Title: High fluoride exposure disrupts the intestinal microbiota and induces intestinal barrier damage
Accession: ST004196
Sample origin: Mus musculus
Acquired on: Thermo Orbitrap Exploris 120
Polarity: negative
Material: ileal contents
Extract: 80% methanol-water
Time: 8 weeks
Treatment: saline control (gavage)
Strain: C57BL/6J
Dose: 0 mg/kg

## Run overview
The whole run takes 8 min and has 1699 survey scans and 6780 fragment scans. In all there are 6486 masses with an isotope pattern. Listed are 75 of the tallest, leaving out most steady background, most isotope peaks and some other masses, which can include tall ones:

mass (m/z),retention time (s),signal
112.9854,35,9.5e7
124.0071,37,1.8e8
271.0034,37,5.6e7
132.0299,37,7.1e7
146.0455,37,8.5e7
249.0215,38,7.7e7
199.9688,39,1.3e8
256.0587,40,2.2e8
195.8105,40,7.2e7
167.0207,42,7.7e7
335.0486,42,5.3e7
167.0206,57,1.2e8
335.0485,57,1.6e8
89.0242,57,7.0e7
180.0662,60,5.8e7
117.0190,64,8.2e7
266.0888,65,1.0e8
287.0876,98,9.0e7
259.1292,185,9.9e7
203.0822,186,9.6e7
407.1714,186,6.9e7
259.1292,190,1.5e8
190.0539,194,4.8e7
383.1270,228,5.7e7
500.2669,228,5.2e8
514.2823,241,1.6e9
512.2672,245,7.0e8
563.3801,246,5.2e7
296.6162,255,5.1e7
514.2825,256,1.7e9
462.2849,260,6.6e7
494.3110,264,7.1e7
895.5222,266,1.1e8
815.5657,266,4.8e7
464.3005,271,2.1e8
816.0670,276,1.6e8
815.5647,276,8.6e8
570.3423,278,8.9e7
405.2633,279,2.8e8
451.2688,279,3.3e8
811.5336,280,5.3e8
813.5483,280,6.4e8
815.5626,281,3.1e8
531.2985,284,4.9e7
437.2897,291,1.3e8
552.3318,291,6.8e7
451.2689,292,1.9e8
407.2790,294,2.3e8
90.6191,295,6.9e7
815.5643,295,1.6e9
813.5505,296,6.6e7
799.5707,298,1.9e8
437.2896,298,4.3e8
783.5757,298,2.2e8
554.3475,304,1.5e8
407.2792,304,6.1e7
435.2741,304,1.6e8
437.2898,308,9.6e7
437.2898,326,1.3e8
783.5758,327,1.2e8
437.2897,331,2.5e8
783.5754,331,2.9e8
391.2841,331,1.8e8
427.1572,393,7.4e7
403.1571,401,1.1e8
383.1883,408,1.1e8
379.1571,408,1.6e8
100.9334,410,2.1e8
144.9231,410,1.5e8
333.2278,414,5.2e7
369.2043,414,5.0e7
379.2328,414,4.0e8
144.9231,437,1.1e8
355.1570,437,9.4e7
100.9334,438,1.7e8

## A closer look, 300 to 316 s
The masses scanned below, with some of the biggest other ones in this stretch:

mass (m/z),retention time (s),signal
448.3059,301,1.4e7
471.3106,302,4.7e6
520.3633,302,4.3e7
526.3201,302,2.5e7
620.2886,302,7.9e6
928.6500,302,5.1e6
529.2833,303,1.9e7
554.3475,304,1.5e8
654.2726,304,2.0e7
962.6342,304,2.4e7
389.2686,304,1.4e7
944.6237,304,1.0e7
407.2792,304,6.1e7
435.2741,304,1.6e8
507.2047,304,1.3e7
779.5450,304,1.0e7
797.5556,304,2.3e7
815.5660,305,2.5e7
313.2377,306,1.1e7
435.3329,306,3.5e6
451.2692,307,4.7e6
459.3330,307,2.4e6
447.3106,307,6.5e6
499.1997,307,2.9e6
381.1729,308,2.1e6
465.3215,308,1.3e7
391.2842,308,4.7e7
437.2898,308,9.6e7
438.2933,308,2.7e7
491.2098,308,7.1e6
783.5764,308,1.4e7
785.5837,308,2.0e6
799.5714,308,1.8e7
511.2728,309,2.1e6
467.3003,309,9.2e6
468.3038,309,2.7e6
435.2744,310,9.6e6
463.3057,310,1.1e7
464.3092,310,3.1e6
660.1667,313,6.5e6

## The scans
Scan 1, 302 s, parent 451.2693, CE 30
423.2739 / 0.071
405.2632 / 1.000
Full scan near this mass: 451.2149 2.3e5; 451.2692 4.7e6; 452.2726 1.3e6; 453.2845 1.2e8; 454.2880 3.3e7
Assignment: Composition C25H39O7-; not identified further. (p = 1.00).
Annotated peaks:
  m/z 423.2739 C24H39O6-
  m/z 405.2632 C24H37O5-

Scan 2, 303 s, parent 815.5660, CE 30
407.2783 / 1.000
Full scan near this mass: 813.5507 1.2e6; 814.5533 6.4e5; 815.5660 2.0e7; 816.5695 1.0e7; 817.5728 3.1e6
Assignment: Composition C48H79O10-; not identified further. (p = 0.98).
Annotated peaks:
  m/z 407.2783 C24H39O5-

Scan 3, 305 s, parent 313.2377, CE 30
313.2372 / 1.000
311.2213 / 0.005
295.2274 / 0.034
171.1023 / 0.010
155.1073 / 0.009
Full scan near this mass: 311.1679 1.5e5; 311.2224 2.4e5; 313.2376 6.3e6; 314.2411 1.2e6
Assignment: Likely formula C18H34O4 ([M-H]-, ion C18H33O4-). (p = 0.95).
Ranked candidates for C18H34O4 [M-H]-:
  18-hydroxy-(9,10)-epoxy-octadecanoate, O=C(O)CCCCCCCC1OC1CCCCCCCCO: 14%
  8-[3-(2-hydroxyoctyl)oxiran-2-yl]octanoic acid, CCCCCCC(O)CC1OC1CCCCCCCC(=O)O: 9%
  none of these: 77%
Annotated peaks:
  m/z 313.2372 C18H33O4- (precursor)
  m/z 295.2274 C18H31O3-
  m/z 171.1023 C9H15O3-
  m/z 155.1073 C9H15O2-

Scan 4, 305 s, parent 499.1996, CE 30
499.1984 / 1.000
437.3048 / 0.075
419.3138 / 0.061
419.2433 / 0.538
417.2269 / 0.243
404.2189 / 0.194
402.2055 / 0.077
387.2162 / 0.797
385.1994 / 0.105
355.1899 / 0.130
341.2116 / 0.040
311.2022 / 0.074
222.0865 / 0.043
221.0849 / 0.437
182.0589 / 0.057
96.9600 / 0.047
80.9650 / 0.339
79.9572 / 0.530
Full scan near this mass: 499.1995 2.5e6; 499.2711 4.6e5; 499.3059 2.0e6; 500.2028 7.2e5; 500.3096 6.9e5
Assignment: Likely formula C24H36O9S ([M-H]-, ion C24H35O9S-). (p = 0.83) The spectrum may be mixed.
Annotated peaks:
  m/z 499.1984 C24H35O9S- (precursor)
  m/z 419.2433 C24H35O6-
  m/z 417.2269 C24H33O6-
  m/z 404.2189 C23H32O6-•
  m/z 387.2162 C23H31O5-
  m/z 355.1899 C22H27O4-
  m/z 341.2116 C22H29O3-
  m/z 221.0849 C9H17O4S-
  m/z 96.9600 HO4S-
  m/z 80.9650 HO3S-

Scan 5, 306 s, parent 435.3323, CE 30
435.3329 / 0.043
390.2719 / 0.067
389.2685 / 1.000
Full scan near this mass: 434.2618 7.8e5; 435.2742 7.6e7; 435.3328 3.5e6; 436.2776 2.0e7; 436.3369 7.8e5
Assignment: Likely the lipid FA 18:2 amide of arginine (C24H44N4O3, [M-H]-). (p = 0.72) The spectrum may be mixed.
Annotated peaks:
  m/z 435.3329 C24H43N4O3- (precursor)
  m/z 389.2685 C22H35N3O3-•

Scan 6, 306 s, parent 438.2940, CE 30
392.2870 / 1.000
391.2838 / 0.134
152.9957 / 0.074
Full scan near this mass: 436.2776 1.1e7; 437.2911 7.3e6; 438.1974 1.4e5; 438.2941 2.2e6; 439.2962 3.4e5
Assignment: Composition C25H41O6-; not identified further. The selected precursor is its M+1 isotope peak.

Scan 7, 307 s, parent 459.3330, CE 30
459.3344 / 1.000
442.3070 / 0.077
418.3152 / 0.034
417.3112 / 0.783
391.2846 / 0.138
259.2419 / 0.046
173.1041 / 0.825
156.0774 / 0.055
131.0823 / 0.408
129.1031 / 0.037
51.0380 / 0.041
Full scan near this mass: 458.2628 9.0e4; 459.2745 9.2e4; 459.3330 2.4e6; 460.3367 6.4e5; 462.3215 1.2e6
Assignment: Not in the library, but it fragments like Arg-DCA (CC(CCC(=O)NC(CCCN=C(N)N)C(=O)O)C1CCC2C3CCC4CC(O)CCC4(C)C3CC(O)C12C) offset by -88.0524 = -C4H8O2. Likely C26H44N4O3, observed as [M-H]-. The link is tentative.
Annotated peaks:
  m/z 459.3344 C26H43N4O3- (precursor)
  m/z 442.3070 C26H40N3O3-
  m/z 417.3112 C25H41N2O3-
  m/z 173.1041 C6H13N4O2-
  m/z 156.0774 C6H10N3O2-
  m/z 131.0823 C5H11N2O2-
  m/z 129.1031 C6H13N2O-

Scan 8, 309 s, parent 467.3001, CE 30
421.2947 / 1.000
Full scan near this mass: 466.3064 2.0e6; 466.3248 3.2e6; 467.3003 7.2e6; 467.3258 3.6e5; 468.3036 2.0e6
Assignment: Best ion formula, uncertain: C26H43O7-. (p = 0.81).
Annotated peaks:
  m/z 421.2947 C25H41O5-

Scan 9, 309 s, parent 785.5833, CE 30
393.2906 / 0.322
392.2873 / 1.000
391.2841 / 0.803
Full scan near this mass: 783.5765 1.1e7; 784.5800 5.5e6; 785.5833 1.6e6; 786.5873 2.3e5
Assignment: Composition C48H79O8-; not identified further. The selected precursor is its M+2 isotope peak.

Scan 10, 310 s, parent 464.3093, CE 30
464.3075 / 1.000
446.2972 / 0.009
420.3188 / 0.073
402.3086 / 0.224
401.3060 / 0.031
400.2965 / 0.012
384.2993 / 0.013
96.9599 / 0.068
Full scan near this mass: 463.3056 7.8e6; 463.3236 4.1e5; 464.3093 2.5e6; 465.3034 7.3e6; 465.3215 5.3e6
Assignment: Composition C27H43O6-; not identified further. The selected precursor is its M+1 isotope peak.

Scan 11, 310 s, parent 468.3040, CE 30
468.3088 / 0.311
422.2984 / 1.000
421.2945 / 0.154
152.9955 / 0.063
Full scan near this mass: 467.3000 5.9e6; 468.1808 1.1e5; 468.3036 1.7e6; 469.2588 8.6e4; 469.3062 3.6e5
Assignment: Best ion formula, uncertain: C26H43O7-. The selected precursor is its M+1 isotope peak.

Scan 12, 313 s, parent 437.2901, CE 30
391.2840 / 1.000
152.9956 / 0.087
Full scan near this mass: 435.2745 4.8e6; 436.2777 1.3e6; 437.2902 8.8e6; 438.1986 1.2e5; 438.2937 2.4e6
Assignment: Composition C25H41O6-; not identified further. (p = 1.00). Class: Steroids and steroid derivatives.
Annotated peaks:
  m/z 391.2840 C24H39O4-

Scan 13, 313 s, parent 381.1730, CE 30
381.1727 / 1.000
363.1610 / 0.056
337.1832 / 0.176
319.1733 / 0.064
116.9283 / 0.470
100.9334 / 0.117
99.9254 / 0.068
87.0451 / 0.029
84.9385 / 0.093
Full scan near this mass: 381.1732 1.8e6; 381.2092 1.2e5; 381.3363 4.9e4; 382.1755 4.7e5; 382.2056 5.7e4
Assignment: Reads as chromium adduct ion (CrC18H33O5-). (p = 0.50)

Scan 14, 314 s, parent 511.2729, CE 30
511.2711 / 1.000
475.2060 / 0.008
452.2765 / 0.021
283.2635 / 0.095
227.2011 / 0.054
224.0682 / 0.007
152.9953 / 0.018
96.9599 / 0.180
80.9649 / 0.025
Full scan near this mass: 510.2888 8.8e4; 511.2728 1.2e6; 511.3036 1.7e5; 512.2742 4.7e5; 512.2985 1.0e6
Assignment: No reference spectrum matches. Tentative formulas, best first: C27H43O7S- 0.58. The first would be C27H44O7S as [M-H]-. Under C27H43O7S-: assigned product ions: 283.2635 C18H35O2-, 227.2011 C14H27O2-, 96.9599 HO4S-, 80.9649 HO3S-.

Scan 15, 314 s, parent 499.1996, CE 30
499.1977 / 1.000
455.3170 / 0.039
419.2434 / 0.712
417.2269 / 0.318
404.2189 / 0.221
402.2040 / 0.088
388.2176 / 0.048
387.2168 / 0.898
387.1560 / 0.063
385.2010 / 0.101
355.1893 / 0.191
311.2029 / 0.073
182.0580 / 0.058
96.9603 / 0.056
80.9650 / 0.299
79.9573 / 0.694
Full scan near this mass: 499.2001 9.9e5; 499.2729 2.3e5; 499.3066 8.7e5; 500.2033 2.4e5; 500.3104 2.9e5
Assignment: Likely formula C24H36O9S ([M-H]-, ion C24H35O9S-). (p = 0.84) The spectrum may be mixed.
Annotated peaks:
  m/z 499.1977 C24H35O9S- (precursor)
  m/z 419.2434 C24H35O6-
  m/z 417.2269 C24H33O6-
  m/z 404.2189 C23H32O6-•
  m/z 387.2168 C23H31O5-
  m/z 385.2010 C23H29O5-
  m/z 96.9603 HO4S-
  m/z 80.9650 HO3S-

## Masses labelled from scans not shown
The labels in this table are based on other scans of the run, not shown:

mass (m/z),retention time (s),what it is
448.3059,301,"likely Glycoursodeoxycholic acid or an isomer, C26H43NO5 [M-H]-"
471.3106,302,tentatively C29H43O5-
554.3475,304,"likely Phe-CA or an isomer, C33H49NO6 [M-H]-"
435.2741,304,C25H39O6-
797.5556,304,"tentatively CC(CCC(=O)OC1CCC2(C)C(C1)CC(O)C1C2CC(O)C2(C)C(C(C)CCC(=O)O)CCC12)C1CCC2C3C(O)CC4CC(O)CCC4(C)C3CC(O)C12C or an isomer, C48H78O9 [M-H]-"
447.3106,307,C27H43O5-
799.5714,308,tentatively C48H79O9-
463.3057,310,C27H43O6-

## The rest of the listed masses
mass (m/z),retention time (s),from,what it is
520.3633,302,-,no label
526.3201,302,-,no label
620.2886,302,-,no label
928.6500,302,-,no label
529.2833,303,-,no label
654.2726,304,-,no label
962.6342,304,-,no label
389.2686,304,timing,probably [M-H]- of the molecule that gives 435.2741 (C24H38O4)
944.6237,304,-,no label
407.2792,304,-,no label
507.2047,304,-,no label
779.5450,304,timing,probably [2M-H]- of the molecule that gives 435.2741 (C24H38O4)
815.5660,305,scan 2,C48H79O10-
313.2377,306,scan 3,probably C18H34O4 [M-H]-
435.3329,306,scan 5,"likely FA 18:2 amide of arginine, C24H44N4O3 [M-H]- (the spectrum may be mixed)"
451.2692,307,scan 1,C25H39O7-
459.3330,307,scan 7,probably C26H44N4O3 [M-H]-
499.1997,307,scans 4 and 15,probably C24H36O9S [M-H]- (the spectrum may be mixed)
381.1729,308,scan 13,probably a chromium adduct ion
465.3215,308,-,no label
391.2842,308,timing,probably [M-H]- of the molecule that gives 437.2898 (C24H40O4)
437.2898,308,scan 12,"C25H41O6-, which with 391.2842 and 783.5764 fits [M+HCOO]- of C24H40O4"
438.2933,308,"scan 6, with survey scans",probably an isotope peak of 437.2898
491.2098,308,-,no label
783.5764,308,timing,probably [2M-H]- of the molecule that gives 437.2898 (C24H40O4)
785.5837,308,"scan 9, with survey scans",probably an isotope peak of 783.5764
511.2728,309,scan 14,no label
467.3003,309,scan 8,tentatively C26H43O7-
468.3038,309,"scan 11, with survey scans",probably an isotope peak of 466.3070
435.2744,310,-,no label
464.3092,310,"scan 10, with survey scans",probably an isotope peak of 463.3057
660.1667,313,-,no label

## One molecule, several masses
- At 304 s, 3 masses probably come from one molecule, C24H38O4: 435.2741 [M+HCOO]-, 389.2686 [M-H]- and 779.5450 [2M-H]-.
- At 308 s, 3 masses probably come from one molecule, C24H40O4: 437.2898 [M+HCOO]-, 391.2842 [M-H]- and 783.5764 [2M-H]-.